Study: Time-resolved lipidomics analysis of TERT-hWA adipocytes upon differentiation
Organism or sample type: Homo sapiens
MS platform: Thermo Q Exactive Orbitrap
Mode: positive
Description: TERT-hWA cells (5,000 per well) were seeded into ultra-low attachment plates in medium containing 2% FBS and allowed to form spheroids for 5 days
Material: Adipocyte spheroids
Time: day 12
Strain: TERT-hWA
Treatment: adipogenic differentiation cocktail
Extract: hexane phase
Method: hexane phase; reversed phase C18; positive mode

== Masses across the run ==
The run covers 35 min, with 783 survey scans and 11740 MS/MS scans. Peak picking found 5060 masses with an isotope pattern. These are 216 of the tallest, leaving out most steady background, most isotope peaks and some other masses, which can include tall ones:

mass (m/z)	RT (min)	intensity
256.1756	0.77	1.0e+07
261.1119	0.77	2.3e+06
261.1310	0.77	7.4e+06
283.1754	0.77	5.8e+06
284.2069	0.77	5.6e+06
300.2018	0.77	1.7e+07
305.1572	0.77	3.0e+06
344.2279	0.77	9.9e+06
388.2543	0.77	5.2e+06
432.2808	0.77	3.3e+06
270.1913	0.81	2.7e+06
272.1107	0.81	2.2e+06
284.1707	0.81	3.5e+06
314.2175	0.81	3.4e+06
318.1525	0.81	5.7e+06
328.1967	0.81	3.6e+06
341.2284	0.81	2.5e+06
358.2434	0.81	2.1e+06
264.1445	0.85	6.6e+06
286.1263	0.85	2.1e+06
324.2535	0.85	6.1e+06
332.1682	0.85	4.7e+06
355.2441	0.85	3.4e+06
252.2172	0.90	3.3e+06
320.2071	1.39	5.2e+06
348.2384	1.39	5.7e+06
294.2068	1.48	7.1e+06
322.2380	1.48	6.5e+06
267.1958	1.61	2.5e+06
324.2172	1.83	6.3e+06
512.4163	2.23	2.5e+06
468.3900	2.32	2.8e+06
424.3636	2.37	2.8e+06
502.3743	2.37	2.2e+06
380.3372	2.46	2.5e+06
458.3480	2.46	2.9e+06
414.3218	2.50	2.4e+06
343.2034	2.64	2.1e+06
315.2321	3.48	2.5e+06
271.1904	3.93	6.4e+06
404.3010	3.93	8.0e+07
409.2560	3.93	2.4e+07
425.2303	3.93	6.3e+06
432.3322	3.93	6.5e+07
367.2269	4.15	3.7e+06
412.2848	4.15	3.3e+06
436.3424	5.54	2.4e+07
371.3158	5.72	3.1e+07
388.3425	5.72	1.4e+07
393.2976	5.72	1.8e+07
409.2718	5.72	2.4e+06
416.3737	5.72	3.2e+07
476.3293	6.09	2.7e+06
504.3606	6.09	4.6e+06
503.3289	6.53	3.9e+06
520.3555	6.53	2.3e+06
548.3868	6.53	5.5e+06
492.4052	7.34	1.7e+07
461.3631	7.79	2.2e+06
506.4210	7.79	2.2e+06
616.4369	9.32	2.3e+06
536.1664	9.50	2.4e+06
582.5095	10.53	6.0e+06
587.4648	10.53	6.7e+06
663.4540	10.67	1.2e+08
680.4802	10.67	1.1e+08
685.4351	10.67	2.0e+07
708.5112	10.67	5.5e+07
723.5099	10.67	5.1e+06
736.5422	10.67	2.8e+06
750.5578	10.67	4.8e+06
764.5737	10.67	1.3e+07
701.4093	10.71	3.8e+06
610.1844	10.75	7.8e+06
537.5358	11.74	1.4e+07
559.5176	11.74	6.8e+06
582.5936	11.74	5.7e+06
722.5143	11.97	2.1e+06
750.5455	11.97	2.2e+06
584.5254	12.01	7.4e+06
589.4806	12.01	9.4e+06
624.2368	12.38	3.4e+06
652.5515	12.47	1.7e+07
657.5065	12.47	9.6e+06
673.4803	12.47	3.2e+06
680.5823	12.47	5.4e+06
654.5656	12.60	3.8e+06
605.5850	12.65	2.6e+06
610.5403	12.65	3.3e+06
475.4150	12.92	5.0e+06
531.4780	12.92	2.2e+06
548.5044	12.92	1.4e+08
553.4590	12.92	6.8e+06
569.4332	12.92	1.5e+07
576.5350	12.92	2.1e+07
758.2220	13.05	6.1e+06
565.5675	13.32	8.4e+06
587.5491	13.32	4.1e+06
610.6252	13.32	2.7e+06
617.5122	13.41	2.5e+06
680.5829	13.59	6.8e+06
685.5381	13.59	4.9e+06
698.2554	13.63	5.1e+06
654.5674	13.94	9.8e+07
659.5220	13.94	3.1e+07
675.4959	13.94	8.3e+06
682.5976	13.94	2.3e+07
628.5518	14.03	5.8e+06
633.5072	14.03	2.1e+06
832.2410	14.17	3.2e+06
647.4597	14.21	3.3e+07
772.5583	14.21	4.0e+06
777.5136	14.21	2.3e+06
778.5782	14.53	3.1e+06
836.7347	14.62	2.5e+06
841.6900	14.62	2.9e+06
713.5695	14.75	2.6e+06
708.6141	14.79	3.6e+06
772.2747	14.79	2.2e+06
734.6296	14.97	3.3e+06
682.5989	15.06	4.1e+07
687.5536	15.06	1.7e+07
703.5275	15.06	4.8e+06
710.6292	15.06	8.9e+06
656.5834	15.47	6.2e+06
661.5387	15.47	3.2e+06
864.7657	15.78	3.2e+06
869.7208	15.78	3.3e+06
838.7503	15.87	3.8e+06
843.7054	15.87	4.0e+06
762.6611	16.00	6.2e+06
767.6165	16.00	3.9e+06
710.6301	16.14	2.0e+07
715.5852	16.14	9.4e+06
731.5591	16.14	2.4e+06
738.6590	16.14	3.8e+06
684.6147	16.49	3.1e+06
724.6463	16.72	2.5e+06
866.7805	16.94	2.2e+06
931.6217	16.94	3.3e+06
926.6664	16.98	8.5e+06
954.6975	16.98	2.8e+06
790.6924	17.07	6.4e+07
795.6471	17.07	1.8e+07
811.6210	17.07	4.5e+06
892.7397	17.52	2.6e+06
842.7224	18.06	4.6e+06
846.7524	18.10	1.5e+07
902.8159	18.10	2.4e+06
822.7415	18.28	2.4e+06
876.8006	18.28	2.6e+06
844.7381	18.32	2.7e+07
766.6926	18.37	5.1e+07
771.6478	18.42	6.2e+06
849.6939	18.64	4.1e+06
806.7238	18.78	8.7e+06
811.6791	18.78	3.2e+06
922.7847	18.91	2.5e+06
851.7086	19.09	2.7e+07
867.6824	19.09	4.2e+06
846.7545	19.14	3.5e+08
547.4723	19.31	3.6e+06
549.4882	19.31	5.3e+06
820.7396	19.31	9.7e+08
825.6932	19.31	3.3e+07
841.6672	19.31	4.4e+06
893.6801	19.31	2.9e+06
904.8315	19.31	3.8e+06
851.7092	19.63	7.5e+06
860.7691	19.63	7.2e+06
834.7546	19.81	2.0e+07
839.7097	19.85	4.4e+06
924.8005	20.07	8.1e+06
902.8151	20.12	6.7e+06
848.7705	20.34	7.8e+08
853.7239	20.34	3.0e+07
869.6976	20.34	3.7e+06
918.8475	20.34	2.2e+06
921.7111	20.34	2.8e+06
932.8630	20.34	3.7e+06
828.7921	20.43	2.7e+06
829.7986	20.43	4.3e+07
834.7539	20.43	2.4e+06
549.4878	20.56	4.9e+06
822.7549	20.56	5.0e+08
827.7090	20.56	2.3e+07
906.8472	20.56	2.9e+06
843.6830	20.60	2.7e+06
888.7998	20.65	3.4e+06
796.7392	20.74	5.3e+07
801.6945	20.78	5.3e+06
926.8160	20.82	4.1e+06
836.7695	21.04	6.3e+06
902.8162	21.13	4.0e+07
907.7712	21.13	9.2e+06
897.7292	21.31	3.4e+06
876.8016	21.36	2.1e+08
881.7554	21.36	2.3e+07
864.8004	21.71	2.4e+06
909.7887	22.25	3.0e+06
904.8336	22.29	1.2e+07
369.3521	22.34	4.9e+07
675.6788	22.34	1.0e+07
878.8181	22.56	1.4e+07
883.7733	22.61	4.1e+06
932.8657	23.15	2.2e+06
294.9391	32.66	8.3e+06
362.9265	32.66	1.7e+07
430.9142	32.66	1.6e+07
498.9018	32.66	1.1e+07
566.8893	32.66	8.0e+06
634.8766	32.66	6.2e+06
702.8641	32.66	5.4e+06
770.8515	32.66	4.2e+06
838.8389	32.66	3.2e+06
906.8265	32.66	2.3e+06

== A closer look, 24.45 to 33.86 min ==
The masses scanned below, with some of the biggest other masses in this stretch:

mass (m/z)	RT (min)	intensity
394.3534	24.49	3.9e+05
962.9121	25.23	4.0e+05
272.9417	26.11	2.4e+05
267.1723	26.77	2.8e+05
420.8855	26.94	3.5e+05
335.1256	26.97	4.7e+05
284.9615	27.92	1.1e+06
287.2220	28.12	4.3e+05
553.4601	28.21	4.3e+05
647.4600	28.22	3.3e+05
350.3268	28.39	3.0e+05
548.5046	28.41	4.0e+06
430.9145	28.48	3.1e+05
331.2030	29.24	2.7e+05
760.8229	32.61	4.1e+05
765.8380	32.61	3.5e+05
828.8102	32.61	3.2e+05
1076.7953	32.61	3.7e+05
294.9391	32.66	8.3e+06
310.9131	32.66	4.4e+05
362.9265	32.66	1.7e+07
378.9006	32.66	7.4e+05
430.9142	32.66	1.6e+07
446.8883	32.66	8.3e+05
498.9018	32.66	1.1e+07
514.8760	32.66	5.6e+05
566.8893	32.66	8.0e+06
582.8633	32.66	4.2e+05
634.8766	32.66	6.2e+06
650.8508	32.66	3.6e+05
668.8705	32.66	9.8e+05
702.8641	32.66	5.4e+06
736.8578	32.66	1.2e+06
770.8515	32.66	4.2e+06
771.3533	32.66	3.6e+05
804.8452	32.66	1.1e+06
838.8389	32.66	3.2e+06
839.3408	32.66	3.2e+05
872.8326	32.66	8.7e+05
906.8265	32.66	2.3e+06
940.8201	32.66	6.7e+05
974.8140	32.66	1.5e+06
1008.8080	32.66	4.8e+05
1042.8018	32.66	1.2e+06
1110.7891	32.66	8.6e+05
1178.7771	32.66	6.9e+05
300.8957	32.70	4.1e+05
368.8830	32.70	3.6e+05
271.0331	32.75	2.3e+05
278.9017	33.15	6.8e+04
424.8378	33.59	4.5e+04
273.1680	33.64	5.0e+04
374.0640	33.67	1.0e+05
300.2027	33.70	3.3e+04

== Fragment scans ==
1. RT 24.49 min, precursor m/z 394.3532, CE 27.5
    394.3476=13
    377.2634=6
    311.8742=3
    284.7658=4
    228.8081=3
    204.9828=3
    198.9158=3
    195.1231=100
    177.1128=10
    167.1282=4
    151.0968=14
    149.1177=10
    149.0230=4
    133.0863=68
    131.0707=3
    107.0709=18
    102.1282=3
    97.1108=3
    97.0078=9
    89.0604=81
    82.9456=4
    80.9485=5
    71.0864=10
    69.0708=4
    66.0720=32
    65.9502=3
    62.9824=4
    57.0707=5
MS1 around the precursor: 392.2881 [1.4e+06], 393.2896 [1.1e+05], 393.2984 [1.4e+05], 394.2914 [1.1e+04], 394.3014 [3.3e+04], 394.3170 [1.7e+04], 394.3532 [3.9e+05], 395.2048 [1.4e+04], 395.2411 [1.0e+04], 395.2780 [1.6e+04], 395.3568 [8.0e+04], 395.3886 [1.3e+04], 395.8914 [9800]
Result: C21H48NO5+; most likely C21H44O5 as [M+NH4]+. No structure assigned. Estimated probability 0.89. Class: Organooxygen compounds.
Ranked candidates for C21H44O5 [M+NH4]+: 2-[2-[2-(2-tridecoxyethoxy)ethoxy]ethoxy]ethanol, CCCCCCCCCCCCCOCCOCCOCCOCCO 0.23; CCCCCCCCCCCC(C)OCCOCCOCCOCCO (in silico) 0.04; other 0.73
Peak assignments: m/z 195.1231 C8H19O5+; m/z 151.0968 C6H15O4+; m/z 149.1177 C7H17O3+; m/z 107.0709 C4H11O3+; m/z 71.0864 C5H11+; m/z 69.0708 C5H9+; m/z 57.0707 C4H9+

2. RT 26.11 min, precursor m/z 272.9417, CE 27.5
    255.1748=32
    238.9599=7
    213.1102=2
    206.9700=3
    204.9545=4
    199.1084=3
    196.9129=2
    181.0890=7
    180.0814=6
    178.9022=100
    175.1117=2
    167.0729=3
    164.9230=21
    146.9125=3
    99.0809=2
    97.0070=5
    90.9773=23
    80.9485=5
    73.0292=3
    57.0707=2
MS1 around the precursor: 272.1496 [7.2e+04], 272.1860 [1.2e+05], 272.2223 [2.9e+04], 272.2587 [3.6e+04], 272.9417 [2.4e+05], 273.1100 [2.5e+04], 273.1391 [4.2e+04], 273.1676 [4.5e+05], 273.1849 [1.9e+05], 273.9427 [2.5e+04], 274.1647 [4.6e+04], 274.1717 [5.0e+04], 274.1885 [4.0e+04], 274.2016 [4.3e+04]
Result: Reads as inorganic or metal-containing ion. Estimated probability 0.80. The spectrum may be mixed.

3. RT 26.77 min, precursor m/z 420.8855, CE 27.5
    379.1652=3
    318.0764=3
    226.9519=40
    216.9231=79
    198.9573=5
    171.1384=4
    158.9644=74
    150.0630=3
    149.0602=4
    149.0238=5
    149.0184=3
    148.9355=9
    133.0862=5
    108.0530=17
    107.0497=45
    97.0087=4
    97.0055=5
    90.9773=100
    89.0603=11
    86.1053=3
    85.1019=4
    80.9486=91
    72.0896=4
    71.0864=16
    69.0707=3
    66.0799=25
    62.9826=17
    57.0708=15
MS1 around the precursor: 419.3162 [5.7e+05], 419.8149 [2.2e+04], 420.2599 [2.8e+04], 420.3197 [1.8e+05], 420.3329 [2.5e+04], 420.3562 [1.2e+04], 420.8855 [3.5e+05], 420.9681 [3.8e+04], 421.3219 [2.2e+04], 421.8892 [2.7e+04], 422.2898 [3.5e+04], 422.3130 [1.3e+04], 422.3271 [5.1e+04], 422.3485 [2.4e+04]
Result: Reads as inorganic or metal-containing ion. Estimated probability 0.80.

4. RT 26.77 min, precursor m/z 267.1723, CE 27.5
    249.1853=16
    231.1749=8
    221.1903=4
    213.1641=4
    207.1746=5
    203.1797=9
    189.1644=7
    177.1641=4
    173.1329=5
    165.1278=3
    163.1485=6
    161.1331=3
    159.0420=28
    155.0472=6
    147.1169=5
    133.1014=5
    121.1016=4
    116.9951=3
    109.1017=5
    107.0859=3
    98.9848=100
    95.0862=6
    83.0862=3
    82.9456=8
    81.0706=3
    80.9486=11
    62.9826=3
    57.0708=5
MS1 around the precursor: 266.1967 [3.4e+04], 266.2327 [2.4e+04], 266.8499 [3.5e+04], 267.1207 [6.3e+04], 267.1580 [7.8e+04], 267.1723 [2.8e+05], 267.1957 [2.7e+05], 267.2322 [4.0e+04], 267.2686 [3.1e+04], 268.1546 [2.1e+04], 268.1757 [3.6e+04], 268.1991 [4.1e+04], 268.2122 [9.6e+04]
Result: [M+H]+ of C12H27O4P; best candidate, uncertain: Tributyl phosphate, CCCCOP(=O)(OCCCC)OCCCC. Estimated probability 0.56. Class: Organic phosphoric acids and derivatives. The spectrum may be mixed.
Ranked candidates for C12H27O4P [M+H]+: Tributyl phosphate, CCCCOP(=O)(OCCCC)OCCCC 0.56; other 0.44
Peak assignments: m/z 163.1485 C12H19+; m/z 155.0472 C4H12O4P+; m/z 147.1169 C11H15+; m/z 133.1014 C10H13+; m/z 109.1017 C8H13+; m/z 98.9848 H4O4P+; m/z 95.0862 C7H11+; m/z 57.0708 C4H9+

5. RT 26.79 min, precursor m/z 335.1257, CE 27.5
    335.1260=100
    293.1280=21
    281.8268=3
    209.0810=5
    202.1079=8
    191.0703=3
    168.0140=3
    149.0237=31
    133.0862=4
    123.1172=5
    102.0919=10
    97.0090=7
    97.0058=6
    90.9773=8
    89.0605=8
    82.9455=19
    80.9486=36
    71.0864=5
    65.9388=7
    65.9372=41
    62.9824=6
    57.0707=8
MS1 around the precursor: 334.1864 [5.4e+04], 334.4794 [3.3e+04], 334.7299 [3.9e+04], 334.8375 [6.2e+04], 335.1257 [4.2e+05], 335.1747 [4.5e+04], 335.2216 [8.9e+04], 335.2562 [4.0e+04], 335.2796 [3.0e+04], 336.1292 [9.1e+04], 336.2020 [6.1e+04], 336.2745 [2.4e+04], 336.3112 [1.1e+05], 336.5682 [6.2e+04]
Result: Composition C19H20NaO4+; not identified further. This ion alone may not settle the call.

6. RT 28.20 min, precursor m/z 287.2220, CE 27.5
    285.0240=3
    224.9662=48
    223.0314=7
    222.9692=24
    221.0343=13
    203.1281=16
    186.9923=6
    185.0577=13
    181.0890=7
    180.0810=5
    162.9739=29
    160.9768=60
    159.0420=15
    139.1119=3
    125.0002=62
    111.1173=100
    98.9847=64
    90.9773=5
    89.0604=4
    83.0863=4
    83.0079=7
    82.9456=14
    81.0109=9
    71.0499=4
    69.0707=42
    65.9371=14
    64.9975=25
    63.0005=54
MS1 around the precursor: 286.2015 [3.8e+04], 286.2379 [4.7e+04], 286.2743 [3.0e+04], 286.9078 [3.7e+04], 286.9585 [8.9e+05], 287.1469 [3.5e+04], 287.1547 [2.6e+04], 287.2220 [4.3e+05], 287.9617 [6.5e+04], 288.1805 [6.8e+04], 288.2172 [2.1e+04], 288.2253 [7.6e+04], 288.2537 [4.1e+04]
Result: C16H31O4+; most likely C16H30O4 as [M+H]+. No structure assigned. Some main peaks are unassigned, so the spectrum may be mixed. The spectrum may be mixed.

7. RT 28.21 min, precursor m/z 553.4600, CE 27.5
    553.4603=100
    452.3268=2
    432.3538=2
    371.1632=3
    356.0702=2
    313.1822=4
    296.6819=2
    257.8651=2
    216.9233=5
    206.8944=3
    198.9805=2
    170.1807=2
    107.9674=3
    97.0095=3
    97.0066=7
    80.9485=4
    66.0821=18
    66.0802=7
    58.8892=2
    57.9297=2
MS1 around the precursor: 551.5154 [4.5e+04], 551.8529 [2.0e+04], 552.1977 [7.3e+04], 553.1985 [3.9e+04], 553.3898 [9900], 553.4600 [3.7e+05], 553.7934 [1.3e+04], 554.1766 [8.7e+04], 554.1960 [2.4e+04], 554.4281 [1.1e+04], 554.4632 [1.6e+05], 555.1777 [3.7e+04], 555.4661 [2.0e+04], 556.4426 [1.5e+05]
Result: Composition C35H62NaO3+; not identified further. This ion alone may not settle the call.

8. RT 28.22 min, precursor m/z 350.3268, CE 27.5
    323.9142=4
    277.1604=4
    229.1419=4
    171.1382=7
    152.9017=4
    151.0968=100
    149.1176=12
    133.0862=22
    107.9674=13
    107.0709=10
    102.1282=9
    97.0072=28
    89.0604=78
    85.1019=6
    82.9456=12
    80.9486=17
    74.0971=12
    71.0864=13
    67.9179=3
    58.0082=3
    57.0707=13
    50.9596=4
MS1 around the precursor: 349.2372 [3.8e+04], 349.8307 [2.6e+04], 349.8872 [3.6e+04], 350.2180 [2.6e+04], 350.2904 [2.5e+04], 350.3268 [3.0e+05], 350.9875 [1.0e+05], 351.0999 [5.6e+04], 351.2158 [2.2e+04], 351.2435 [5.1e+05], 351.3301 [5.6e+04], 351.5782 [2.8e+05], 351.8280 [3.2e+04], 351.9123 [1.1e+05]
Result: Tentatively 2-[2-(2-tridecoxyethoxy)ethoxy]ethanol, CCCCCCCCCCCCCOCCOCCOCCO or a related isomer (C19H40O4, [M+NH4]+). Estimated probability 0.62. Class: Organooxygen compounds.
Peak assignments: m/z 171.1382 C10H19O2+; m/z 151.0968 C6H15O4+; m/z 149.1176 C7H17O3+; m/z 107.0709 C4H11O3+; m/z 85.1019 C6H13+; m/z 71.0864 C5H11+; m/z 57.0707 C4H9+

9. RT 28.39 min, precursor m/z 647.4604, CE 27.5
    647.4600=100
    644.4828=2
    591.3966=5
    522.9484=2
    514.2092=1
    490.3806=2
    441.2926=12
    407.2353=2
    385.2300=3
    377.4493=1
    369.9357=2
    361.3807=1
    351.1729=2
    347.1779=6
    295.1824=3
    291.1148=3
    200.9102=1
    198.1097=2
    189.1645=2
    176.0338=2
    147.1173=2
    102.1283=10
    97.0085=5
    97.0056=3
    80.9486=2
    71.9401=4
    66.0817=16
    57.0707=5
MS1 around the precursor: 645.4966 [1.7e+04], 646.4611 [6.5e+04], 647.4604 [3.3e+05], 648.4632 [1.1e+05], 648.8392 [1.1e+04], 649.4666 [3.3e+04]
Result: C42H64O3P+; most likely C42H63O3P as [M+H]+. No structure assigned.

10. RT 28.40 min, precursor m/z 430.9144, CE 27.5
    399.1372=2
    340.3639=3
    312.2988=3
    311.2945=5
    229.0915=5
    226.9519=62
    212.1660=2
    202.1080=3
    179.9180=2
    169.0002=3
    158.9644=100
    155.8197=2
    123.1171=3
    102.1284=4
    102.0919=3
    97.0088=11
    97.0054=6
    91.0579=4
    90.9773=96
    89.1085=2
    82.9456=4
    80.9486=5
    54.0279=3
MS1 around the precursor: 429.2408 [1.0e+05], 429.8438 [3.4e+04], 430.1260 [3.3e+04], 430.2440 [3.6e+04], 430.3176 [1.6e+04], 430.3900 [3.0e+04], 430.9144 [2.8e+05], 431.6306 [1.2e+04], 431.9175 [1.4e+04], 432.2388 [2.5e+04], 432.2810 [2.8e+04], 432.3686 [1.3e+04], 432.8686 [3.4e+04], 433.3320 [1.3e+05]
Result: Reads as salt cluster ion. Estimated probability 0.84.

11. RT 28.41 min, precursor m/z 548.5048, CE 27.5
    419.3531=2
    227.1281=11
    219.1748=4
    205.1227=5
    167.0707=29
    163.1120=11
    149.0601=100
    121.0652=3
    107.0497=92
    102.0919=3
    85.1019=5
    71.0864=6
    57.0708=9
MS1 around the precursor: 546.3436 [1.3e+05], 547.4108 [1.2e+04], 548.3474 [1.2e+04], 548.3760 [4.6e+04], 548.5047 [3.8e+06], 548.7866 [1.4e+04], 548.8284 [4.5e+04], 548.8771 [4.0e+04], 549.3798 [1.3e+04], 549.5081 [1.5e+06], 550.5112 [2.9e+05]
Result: [M+NH4]+ of C35H62O3; probably Irganox 1076, CCCCCCCCCCCCCCCCCCOC(=O)CCc1cc(C(C)(C)C)c(O)c(C(C)(C)C)c1 or a near isomer. Estimated probability 0.83. Class: Fatty Acyls.
Peak assignments: m/z 205.1227 C13H17O2+; m/z 167.0707 C9H11O3+; m/z 163.1120 C11H15O+; m/z 149.0601 C9H9O2+; m/z 107.0497 C7H7O+; m/z 85.1019 C6H13+; m/z 71.0864 C5H11+; m/z 57.0708 C4H9+

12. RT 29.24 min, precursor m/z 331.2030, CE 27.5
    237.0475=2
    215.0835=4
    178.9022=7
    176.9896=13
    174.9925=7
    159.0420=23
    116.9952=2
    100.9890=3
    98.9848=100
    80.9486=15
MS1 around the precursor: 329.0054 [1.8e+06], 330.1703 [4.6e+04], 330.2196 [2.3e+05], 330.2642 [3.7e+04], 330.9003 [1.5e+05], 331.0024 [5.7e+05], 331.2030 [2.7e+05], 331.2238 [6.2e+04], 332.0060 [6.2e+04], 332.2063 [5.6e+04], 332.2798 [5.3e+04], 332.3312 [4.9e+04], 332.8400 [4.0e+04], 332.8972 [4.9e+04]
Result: Candidate ion formulas, none certain: C17H32O4P+ 0.21. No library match. The spectrum may be mixed.

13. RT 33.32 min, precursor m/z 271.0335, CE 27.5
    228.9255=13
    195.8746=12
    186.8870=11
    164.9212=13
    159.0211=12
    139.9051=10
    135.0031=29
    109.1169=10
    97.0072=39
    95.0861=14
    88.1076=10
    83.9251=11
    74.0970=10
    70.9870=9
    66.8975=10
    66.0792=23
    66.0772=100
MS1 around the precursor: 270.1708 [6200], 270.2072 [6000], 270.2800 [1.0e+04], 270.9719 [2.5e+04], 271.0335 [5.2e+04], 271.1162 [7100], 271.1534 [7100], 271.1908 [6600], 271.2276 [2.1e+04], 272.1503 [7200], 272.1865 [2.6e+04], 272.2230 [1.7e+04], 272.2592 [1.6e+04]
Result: No formula scored well. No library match. The spectrum may be mixed.

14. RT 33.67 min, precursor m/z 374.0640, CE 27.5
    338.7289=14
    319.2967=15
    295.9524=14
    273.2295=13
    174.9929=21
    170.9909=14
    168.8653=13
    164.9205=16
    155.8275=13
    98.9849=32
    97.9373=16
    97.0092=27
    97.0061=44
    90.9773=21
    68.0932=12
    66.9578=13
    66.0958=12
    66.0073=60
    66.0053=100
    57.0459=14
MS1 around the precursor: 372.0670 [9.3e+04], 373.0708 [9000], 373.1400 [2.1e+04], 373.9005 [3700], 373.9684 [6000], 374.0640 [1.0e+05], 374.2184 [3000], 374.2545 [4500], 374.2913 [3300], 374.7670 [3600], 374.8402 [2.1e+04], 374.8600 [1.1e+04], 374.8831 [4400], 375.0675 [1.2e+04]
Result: Reads as inorganic or metal-containing ion. A better scan would help confirm this. Estimated probability 0.78.

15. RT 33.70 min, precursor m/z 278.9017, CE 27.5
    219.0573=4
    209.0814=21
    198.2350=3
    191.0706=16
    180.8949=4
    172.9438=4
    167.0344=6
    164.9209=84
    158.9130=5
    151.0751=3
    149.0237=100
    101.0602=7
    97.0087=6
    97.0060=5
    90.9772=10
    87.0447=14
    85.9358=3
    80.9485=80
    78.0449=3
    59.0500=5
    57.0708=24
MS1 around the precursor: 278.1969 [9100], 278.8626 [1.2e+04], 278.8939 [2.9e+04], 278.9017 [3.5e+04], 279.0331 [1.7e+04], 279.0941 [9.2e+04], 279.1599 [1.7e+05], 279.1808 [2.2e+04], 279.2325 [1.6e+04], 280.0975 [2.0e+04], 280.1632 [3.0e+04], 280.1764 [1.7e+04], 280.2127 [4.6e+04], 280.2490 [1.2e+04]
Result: Low-mass fragments fit 57.0708 C4H9+. No formula scored well. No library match. The spectrum may be mixed.

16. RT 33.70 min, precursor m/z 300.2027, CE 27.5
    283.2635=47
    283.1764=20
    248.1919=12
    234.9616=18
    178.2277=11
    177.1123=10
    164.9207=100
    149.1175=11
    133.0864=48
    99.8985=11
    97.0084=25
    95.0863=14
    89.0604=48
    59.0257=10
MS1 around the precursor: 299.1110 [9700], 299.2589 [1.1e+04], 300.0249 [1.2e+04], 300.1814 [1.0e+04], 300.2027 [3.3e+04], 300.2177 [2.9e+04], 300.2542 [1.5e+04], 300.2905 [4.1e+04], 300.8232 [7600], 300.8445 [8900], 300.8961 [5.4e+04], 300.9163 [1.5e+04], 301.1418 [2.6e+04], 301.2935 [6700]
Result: Low-mass fragments fit 149.1175 C7H17O3+, 95.0863 C7H11+, 89.0604 C4H9O2+. No formula scored well. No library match. The spectrum may be mixed.

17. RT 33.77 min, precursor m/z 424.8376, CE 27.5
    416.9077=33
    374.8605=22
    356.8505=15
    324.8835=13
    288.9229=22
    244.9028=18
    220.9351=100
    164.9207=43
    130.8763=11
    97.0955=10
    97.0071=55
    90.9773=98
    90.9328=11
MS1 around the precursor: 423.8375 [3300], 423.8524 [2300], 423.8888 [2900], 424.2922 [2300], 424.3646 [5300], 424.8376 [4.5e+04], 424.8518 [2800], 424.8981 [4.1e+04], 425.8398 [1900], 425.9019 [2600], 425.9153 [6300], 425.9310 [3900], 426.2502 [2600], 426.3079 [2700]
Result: Reads as inorganic or metal-containing ion. Estimated probability 0.80. The spectrum may be mixed.

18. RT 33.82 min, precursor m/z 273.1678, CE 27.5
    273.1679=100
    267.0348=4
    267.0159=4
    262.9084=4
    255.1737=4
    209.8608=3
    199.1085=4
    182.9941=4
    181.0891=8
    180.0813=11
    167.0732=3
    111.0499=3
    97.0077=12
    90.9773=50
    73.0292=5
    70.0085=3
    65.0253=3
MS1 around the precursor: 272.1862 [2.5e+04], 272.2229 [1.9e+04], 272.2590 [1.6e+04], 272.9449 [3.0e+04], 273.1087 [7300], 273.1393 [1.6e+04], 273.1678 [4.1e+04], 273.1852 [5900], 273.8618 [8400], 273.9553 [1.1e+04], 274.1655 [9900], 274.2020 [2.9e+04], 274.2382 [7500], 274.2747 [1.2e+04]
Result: Composition C12H26NaO5+; not identified further. This ion alone may not settle the call. The spectrum may be mixed.

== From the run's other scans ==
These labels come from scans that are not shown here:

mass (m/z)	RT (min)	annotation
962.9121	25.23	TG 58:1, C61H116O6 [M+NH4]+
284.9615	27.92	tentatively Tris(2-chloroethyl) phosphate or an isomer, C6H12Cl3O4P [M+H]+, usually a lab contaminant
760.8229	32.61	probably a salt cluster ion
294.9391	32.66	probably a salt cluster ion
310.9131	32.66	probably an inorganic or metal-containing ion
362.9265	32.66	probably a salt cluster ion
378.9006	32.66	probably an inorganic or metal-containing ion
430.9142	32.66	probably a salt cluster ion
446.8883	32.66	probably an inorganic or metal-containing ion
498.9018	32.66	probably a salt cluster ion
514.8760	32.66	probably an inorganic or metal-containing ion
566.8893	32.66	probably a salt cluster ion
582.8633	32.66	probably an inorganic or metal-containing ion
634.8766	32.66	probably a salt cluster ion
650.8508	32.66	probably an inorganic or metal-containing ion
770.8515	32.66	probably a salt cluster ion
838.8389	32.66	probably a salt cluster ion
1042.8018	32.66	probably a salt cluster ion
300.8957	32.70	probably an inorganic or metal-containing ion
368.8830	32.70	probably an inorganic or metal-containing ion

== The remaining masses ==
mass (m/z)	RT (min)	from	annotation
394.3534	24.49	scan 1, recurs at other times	probably C21H44O5 [M+NH4]+ (perhaps background, or a peak's tail)
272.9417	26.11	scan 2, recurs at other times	probably an inorganic or metal-containing ion (perhaps background, or a peak's tail)
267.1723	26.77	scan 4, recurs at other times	tentatively Tributyl phosphate, C12H27O4P [M+H]+ (the spectrum may be mixed), usually a lab contaminant (perhaps background, or a peak's tail)
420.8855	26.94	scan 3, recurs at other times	probably an inorganic or metal-containing ion (perhaps background, or a peak's tail)
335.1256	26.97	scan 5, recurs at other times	probably C19H20NaO4+ (perhaps background, or a peak's tail)
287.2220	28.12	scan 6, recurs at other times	probably C16H30O4 [M+H]+ (the spectrum may be mixed) (perhaps background, or a peak's tail)
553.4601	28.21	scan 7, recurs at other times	probably C35H62NaO3+ (perhaps background, or a peak's tail)
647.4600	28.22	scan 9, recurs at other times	probably C42H63O3P [M+H]+ (perhaps background, or a peak's tail)
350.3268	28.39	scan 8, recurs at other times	tentatively 2-[2-(2-tridecoxyethoxy)ethoxy]ethanol or an isomer, C19H40O4 [M+NH4]+, usually a lab contaminant (perhaps background, or a peak's tail)
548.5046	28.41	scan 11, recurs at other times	likely Irganox 1076 or an isomer, C35H62O3 [M+NH4]+, usually a lab contaminant (perhaps background, or a peak's tail)
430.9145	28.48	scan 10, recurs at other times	probably a salt cluster ion (perhaps background, or a peak's tail)
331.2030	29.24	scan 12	unknown
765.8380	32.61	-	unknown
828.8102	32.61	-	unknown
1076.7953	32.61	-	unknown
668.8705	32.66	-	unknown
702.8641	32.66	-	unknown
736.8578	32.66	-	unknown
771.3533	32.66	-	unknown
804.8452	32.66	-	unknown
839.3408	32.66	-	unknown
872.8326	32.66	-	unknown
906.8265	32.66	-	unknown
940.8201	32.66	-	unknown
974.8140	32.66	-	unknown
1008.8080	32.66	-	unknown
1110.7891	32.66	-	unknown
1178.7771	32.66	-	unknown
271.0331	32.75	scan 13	unknown
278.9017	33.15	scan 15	unknown
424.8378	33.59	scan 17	probably an inorganic or metal-containing ion
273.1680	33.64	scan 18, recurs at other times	probably C12H26NaO5+ (the spectrum may be mixed) (perhaps background, or a peak's tail)
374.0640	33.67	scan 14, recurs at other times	probably an inorganic or metal-containing ion (perhaps background, or a peak's tail)
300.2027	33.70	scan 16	unknown